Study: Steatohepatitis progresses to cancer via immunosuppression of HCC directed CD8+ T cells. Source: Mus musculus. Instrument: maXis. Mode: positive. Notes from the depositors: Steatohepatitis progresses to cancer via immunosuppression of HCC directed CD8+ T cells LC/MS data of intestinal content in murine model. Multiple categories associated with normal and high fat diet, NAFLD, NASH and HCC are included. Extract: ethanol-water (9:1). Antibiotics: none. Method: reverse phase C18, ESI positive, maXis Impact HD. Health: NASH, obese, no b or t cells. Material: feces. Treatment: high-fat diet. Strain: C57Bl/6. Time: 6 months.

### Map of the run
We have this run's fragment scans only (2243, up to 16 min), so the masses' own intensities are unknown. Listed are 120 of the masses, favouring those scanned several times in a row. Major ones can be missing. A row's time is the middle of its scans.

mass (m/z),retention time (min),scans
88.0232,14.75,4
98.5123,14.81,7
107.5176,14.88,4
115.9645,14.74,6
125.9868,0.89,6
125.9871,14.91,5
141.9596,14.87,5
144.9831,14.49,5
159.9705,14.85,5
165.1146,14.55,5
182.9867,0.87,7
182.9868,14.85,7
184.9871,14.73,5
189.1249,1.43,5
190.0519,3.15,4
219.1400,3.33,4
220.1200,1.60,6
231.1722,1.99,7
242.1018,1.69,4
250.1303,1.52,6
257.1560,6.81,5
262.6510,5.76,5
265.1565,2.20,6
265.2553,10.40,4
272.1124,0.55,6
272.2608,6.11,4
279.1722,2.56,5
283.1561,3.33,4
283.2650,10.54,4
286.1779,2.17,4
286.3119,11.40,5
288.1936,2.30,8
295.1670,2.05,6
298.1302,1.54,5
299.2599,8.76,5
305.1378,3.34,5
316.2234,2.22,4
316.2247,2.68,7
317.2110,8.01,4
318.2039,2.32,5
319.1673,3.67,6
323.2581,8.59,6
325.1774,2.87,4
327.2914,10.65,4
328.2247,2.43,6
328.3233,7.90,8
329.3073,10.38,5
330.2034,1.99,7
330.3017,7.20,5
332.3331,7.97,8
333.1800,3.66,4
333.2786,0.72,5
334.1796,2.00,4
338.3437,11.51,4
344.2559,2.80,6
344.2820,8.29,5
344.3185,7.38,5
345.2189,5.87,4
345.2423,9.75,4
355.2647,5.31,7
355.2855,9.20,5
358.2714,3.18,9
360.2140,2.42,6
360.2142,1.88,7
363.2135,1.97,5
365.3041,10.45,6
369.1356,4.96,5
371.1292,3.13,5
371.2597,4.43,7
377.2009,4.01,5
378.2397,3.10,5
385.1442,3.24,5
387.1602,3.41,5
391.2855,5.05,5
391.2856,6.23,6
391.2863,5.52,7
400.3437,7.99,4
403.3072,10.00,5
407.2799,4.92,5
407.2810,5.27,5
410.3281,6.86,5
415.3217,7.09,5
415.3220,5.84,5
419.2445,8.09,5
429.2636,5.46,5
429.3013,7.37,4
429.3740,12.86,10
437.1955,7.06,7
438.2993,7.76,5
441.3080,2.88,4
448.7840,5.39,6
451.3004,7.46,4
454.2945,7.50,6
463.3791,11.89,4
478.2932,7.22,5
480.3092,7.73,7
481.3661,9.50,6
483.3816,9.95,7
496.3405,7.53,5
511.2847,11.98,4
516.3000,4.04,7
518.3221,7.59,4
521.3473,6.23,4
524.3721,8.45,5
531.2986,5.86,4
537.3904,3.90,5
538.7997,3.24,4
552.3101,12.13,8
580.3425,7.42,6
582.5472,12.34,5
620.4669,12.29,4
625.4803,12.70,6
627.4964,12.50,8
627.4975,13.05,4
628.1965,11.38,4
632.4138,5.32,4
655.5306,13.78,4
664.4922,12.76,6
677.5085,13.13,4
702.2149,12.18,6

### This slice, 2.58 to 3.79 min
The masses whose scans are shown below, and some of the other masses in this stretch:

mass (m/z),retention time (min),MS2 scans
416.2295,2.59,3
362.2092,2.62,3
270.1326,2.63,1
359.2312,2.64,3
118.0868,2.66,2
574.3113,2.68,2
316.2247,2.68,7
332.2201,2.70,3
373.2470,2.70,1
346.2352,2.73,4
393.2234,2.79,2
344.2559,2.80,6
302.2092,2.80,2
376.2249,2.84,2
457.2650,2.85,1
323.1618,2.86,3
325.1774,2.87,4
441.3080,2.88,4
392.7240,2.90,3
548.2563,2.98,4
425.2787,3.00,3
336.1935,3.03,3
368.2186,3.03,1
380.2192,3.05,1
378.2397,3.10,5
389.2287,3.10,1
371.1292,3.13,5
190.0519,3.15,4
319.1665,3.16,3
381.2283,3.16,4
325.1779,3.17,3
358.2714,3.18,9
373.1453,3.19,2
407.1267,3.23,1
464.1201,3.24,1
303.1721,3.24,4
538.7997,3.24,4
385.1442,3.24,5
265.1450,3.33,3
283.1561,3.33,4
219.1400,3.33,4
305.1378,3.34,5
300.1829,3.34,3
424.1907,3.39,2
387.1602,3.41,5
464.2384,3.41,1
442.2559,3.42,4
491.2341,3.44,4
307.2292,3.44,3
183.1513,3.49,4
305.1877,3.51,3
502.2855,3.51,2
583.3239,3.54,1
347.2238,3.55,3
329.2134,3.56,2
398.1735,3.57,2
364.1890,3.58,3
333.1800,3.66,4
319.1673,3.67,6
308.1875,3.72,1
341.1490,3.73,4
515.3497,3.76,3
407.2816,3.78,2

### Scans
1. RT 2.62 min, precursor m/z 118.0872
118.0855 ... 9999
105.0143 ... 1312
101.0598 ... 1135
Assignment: Ion formula probably C5H12NO2+. Possibly formed in the source.

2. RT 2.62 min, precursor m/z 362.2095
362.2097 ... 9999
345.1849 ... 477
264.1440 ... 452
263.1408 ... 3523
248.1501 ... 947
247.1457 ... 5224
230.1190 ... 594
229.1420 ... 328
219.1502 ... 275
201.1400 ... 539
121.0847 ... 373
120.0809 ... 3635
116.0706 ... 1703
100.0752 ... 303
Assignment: Tentatively Val-Phe-Pro, CC(C)C(N)C(=O)NC(Cc1ccccc1)C(=O)N1CCCC1C(=O)O or a related isomer (C19H27N3O4, [M+H]+). Confidence 0.52.
Fragment ions: 100.0752 = C5H10NO+ | 116.0706 = C5H10NO2+ | 120.0809 = C8H10N+ | 201.1400 = C13H17N2+ | 219.1502 = C13H19N2O+ | 229.1420 = C12H21O4+ | 230.1190 = C14H16NO2+ | 247.1457 = C14H19N2O2+ | 263.1408 = C14H19N2O3+ (loss of C5H9NO) | 362.2097 = precursor

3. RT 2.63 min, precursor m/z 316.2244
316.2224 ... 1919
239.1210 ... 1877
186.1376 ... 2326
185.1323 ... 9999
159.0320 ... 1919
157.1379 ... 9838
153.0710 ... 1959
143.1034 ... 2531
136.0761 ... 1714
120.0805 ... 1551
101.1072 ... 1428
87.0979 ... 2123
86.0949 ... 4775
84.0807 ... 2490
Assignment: Ion formula probably C15H30N3O4+. This scan alone may not settle the call.

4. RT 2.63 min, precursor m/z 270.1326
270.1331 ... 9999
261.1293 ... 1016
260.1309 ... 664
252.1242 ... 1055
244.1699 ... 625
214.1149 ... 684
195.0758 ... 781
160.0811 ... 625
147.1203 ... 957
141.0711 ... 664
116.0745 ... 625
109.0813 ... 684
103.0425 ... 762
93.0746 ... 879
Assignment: Ion formula probably C11H21NNaO5+. Another ion of the same compound would help confirm this.

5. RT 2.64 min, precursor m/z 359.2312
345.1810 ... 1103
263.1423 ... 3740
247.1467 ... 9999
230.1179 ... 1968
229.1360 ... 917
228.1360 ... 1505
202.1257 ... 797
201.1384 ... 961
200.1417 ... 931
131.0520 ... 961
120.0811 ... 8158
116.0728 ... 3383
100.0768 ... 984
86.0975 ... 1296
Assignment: Ion formula probably C16H31N4O5+. Confidence 0.59.
Fragment ions: 86.0975 = C5H12N+ | 100.0768 = C5H10NO+ | 120.0811 = C8H10N+ | 200.1417 = C14H18N+ | 201.1384 = C13H17N2+ | 230.1179 = C14H16NO2+ | 247.1467 = C14H19N2O2+

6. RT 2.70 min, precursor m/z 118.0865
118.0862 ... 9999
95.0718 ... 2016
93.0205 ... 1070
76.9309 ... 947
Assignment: Ion formula probably C5H12NO2+.

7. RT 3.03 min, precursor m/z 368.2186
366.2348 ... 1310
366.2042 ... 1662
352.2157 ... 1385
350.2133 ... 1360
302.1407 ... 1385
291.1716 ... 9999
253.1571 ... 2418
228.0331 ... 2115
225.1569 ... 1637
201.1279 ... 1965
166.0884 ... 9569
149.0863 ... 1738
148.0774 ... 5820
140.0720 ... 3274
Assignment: Ion formula probably C18H30N3O5+. This scan alone may not settle the call.

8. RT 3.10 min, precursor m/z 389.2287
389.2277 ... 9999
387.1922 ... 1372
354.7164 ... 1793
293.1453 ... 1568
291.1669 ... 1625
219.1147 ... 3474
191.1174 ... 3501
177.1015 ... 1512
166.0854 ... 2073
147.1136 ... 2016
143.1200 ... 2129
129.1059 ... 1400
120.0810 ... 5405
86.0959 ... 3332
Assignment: Low-mass fragments fit 120.0810 C8H10N+, 86.0959 C5H12N+.

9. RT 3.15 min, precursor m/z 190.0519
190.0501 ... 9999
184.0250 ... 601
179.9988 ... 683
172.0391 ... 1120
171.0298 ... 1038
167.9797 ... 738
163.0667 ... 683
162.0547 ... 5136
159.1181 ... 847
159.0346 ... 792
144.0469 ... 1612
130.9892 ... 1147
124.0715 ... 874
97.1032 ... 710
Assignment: Composition C10H8NO3+; not identified further. This scan alone may not settle the call.

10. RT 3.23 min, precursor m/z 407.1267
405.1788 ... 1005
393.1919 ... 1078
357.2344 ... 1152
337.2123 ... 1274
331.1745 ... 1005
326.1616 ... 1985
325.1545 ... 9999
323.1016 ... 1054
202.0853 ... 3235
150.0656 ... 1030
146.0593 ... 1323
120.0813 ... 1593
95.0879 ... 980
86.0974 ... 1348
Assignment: Ranked ion formulas (unconfirmed): C19H23N2O6S+, score 0.14. Low-mass fragments fit 120.0813 C8H10N+, 86.0974 C5H12N+.

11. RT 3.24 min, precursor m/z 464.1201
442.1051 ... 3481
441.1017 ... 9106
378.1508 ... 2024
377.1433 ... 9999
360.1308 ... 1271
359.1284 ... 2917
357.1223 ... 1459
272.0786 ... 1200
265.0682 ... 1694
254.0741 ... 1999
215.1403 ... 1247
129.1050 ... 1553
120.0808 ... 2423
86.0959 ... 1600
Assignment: Low-mass fragments fit 86.0959 C5H12N+.

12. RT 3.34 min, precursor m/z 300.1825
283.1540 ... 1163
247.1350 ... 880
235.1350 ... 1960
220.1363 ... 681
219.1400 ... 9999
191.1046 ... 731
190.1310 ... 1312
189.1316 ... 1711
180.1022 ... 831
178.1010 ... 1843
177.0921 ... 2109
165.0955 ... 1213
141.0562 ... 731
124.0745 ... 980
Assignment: Ion formula probably C15H26NO5+. This scan alone may not settle the call. Confidence 0.80.
Fragment ions: 124.0745 = C7H10NO+ | 141.0562 = C7H9O3+ | 180.1022 = C10H14NO2+ | 191.1046 = C12H15O2+ | 219.1400 = C14H19O2+ | 235.1350 = C14H19O3+ | 247.1350 = C15H19O3+ (loss of 2 H2O + NH3) | 283.1540 = C15H23O5+ (loss of NH3)

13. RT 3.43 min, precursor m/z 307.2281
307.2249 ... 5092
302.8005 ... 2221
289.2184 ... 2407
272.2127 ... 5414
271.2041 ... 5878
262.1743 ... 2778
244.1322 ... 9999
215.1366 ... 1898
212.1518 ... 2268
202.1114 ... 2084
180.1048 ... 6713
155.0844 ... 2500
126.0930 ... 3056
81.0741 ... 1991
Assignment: Ion formula probably C19H31O3+. This scan alone may not settle the call. Some main peaks are unassigned, so the spectrum may be mixed.

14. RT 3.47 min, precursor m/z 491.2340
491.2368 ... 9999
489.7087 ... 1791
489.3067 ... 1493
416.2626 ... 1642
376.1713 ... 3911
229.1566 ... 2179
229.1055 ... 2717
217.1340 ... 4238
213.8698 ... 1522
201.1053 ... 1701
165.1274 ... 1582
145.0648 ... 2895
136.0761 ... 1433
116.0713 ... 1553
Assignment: Ion formula probably C24H35N4O5S+. This scan alone may not settle the call. Confidence 0.80.
Fragment ions: 116.0713 = C5H10NO2+ | 136.0761 = C8H10NO+ | 145.0648 = C10H9O+ | 165.1274 = C11H17O+ | 201.1053 = C9H17N2OS+ | 217.1340 = C13H17N2O+ | 491.2368 = precursor
Chance of each structure for C24H34N4O5S [M+H]+: CSCCC(N)C(=O)N1CCCC1C(=O)NC(Cc1ccccc1)C(=O)N1CCCC1C(=O)O (in silico) 8% | CSCCC(NC(=O)C1CCCN1)C(=O)NC(Cc1ccccc1)C(=O)N1CCCC1C(=O)O (in silico) 3% | something else 89%

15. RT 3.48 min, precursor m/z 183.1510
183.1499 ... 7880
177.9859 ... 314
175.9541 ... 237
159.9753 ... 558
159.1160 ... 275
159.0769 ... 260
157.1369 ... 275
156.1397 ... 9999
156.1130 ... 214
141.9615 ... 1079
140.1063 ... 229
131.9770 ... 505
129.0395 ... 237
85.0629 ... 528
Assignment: Likely formula C10H18N2O ([M+H]+, ion C10H19N2O+). This scan alone may not settle the call. Confidence 0.90.
Fragment ions: 156.1397 = C9H18NO+ (loss of HCN) | 183.1499 = precursor

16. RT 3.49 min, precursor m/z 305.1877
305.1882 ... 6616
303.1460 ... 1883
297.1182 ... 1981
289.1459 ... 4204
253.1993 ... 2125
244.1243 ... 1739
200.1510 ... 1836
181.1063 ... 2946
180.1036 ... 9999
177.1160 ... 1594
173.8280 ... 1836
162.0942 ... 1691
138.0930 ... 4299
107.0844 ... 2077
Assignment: Ion formula probably C17H25N2O3+. This scan alone may not settle the call.

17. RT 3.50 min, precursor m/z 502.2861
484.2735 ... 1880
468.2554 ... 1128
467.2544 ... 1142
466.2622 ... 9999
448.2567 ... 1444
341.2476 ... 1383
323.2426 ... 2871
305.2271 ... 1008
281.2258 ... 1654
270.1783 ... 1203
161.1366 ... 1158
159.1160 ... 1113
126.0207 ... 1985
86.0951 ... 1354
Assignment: Ion formula probably C25H44NO7S+. Confidence 0.59.
Fragment ions: 86.0951 = C5H12N+ | 126.0207 = C2H8NO3S+ | 159.1160 = C12H15+ | 161.1366 = C9H21S+ | 466.2622 = C25H40NO5S+ (loss of 2 H2O) | 484.2735 = C25H42NO6S+ (loss of H2O)
Chance of each structure for C25H43NO7S [M+H]+: CC(CC(=O)NCCS(=O)(=O)O)C1CCC2C3C(O)CC4CC(O)CCC4(C)C3CC(O)C12C 19% | CC12CCC(O)CC1CC(O)C1C2CC(O)C2(C)C(CCCC(=O)NCCS(=O)(=O)O)CCC12 4% | something else 77%

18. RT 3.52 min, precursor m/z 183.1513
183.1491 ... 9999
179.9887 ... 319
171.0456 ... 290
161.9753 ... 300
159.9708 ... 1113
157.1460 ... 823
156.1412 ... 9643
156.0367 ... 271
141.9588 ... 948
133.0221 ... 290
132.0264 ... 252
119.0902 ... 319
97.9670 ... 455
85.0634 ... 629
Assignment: Composition C10H19N2O+; not identified further. This scan alone may not settle the call. Some main peaks are unassigned, so the spectrum may be mixed.

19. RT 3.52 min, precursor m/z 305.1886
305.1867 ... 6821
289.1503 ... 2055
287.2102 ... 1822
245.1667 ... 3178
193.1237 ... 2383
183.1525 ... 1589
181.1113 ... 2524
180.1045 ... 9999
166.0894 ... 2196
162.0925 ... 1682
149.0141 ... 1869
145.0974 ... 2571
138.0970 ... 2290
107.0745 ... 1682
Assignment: Ion formula probably C17H25N2O3+. This scan alone may not settle the call. Some main peaks are unassigned, so the spectrum may be mixed.

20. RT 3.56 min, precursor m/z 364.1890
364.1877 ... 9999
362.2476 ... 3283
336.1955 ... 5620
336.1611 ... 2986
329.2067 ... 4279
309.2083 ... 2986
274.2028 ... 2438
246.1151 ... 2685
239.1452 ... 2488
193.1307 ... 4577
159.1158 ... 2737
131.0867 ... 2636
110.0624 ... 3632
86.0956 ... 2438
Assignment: Ion formula probably C18H26N3O5+. This scan alone may not settle the call. Confidence 0.88.
Fragment ions: 86.0956 = C5H12N+ | 131.0867 = C10H11+ | 159.1158 = C12H15+ | 239.1452 = C17H19O+ | 364.1877 = precursor

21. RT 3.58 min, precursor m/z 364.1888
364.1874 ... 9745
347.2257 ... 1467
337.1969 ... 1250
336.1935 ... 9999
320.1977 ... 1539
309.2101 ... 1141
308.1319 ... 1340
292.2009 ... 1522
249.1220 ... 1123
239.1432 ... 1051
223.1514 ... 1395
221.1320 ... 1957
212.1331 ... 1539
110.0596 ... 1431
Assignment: Ion formula probably C18H26N3O5+. This scan alone may not settle the call. Confidence 0.86.
Fragment ions: 110.0596 = C6H8NO+ | 221.1320 = C17H17+ | 239.1432 = C17H19O+ | 249.1220 = C13H17N2O3+ | 292.2009 = C16H26N3O2+ (loss of C2O3) | 320.1977 = C17H26N3O3+ (loss of CO2) | 336.1935 = C17H26N3O4+ (loss of CO) | 364.1874 = precursor

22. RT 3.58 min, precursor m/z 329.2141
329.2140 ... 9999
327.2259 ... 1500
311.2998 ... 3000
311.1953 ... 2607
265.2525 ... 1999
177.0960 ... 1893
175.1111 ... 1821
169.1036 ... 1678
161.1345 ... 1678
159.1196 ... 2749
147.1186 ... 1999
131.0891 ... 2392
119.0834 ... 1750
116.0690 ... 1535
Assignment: Ion formula probably C21H29O3+. This scan alone may not settle the call. Some main peaks are unassigned, so the spectrum may be mixed.

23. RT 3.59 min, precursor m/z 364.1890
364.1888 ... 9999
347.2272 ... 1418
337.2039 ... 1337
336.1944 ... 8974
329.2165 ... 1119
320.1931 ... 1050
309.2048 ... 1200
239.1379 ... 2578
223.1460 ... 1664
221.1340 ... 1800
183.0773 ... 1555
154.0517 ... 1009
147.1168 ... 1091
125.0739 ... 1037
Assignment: Ion formula probably C18H26N3O5+. This scan alone may not settle the call. Confidence 0.84.
Fragment ions: 147.1168 = C11H15+ | 183.0773 = C8H11N2O3+ | 221.1340 = C17H17+ | 239.1379 = C12H19N2O3+ | 336.1944 = C17H26N3O4+ (loss of CO) | 364.1888 = precursor

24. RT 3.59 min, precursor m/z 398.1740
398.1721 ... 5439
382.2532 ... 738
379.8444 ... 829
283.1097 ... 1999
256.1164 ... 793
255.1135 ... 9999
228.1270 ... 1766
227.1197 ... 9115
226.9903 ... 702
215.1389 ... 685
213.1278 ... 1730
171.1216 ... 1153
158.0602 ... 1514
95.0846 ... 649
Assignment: Likely formula C21H23N3O5 ([M+H]+, ion C21H24N3O5+). This scan alone may not settle the call. Confidence 0.87.
Fragment ions: 95.0846 = C7H11+ | 158.0602 = C10H8NO+ | 213.1278 = C15H17O+ | 227.1197 = C14H15N2O+ | 255.1135 = C15H15N2O2+ | 398.1721 = precursor

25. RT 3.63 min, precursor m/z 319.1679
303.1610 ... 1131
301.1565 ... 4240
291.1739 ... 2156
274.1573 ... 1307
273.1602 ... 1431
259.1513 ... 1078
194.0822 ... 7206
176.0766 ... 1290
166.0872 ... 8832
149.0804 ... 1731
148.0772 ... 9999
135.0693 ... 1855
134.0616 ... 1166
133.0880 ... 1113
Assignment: Likely formula C17H22N2O4 ([M+H]+, ion C17H23N2O4+). This scan alone may not settle the call. Confidence 0.76.
Fragment ions: 134.0616 = C8H8NO+ | 148.0772 = C9H10NO+ | 166.0872 = C9H12NO2+ | 194.0822 = C10H12NO3+ | 273.1602 = C16H21N2O2+ (loss of CH2O2) | 301.1565 = C17H21N2O3+ (loss of H2O)
Chance of each structure for C17H22N2O4 [M+H]+: CCc1c(Cc2[nH]c(C(=O)O)c(C)c2CC)[nH]c(C(=O)O)c1C 11% | something else 89%

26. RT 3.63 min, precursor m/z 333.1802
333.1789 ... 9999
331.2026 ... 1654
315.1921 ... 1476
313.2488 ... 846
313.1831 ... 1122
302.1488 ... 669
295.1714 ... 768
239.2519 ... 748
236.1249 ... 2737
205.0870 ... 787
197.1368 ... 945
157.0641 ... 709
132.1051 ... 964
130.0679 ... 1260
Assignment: Ion formula probably C16H26N2NaO4+. This scan alone may not settle the call.

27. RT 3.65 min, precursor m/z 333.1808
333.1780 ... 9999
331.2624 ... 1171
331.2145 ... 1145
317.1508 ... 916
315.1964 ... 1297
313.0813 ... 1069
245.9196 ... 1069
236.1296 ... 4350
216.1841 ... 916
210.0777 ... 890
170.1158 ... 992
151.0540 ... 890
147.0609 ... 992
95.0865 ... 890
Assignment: Ion formula probably C16H26N2NaO4+. This scan alone may not settle the call. Confidence 0.82.
Fragment ions: 95.0865 = C7H11+ | 151.0540 = C12H7+ | 210.0777 = C10H12NO4+ | 236.1296 = C13H18NO3+ (loss of C3H8NNaO) | 333.1780 = precursor

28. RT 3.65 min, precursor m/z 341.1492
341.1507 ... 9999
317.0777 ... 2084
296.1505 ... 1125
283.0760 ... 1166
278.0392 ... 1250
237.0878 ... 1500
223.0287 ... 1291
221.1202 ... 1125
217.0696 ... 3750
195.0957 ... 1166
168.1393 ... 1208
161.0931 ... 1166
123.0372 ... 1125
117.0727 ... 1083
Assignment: Elutes with scan 25, and the two masses fit one molecule, C17H22N2O4, as [M+H]+ there and [M+Na]+ here. So this ion is probably C17H22N2NaO4+.
Fragment ions: 168.1393 = C10H18NO+ | 341.1507 = precursor

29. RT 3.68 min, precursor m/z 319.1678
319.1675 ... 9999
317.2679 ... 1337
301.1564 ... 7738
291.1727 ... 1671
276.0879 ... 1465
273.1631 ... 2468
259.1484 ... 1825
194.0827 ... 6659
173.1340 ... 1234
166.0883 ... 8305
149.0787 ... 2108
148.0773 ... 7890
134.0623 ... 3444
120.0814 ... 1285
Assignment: Composition C17H23N2O4+; not identified further. This scan alone may not settle the call.

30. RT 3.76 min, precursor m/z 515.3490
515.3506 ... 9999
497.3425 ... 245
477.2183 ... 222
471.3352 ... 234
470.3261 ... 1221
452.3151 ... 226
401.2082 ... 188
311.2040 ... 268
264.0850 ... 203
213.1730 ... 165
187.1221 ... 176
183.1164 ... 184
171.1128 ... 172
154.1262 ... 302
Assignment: Precursor loses CH3NO to 470.3261.

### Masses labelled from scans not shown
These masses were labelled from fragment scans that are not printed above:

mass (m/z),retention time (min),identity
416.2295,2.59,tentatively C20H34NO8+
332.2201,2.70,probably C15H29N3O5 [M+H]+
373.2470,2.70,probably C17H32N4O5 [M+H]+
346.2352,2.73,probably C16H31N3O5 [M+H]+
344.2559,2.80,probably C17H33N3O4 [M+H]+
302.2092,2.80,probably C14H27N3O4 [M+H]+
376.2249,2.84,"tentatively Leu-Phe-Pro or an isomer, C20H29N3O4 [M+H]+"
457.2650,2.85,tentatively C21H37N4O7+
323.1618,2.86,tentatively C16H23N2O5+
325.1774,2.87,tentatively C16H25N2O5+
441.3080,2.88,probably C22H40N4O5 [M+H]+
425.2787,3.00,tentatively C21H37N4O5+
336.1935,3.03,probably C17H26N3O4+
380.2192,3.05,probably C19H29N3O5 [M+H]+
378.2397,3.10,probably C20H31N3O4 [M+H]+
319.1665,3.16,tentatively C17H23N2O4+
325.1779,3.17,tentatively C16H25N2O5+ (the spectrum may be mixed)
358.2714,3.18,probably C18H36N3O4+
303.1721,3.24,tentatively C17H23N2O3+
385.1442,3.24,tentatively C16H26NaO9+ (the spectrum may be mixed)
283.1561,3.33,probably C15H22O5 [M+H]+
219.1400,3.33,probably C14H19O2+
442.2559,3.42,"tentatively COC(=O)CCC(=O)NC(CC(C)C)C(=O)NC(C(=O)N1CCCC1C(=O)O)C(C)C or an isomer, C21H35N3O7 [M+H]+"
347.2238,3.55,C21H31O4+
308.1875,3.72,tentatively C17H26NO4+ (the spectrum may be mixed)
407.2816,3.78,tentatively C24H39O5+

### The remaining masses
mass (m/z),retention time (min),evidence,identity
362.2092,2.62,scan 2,"tentatively Val-Phe-Pro or an isomer, C19H27N3O4 [M+H]+"
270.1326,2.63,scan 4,tentatively C11H21NNaO5+
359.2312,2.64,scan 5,tentatively C16H31N4O5+
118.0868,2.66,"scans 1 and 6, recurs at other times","tentatively C5H12NO2+ (perhaps background, or a peak's tail)"
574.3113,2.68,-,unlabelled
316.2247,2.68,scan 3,tentatively C15H30N3O4+
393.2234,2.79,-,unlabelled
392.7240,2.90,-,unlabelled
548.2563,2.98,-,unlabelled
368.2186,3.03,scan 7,tentatively C18H30N3O5+
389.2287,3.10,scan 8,unlabelled
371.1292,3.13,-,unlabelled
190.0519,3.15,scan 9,probably C10H8NO3+
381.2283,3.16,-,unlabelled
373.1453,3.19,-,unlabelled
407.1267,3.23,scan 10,unlabelled
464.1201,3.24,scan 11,unlabelled
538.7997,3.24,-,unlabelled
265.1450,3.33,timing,probably [M+H-H2O]+ of the molecule that gives 283.1561 (C15H22O5)
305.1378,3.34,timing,probably [M+Na]+ of the molecule that gives 283.1561 (C15H22O5)
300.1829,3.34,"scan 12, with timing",probably [M+NH4]+ of the molecule that gives 283.1561 (C15H22O5)
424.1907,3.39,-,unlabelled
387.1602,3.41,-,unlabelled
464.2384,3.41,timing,probably [M+Na]+ of the molecule that gives 442.2559 (C21H35N3O7)
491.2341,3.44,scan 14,tentatively C24H35N4O5S+
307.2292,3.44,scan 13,tentatively C19H31O3+ (the spectrum may be mixed)
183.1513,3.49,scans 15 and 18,probably C10H18N2O [M+H]+
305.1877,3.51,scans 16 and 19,tentatively C17H25N2O3+
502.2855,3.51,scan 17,tentatively C25H44NO7S+
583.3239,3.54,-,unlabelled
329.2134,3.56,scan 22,tentatively C21H29O3+ (the spectrum may be mixed)
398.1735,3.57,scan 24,probably C21H23N3O5 [M+H]+
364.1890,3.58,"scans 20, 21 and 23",tentatively C18H26N3O5+
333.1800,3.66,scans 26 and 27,tentatively C16H26N2NaO4+
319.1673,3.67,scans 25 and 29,probably C17H22N2O4 [M+H]+
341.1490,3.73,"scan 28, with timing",probably [M+Na]+ of the molecule that gives 319.1673 (C17H22N2O4)
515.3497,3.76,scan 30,unlabelled

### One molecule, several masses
- At 3.33 min, 4 masses probably come from one molecule, C15H22O5: 283.1561 [M+H]+, 305.1378 [M+Na]+, 300.1829 [M+NH4]+ and 265.1450 [M+H-H2O]+.
- At 3.42 min, 2 masses probably come from one molecule, tentatively COC(=O)CCC(=O)NC(CC(C)C)C(=O)NC(C(=O)N1CCCC1C(=O)O)C(C)C or an isomer (C21H35N3O7): 442.2559 [M+H]+ and 464.2384 [M+Na]+.
- At 3.67 min, 2 masses probably come from one molecule, C17H22N2O4: 319.1673 [M+H]+ and 341.1490 [M+Na]+.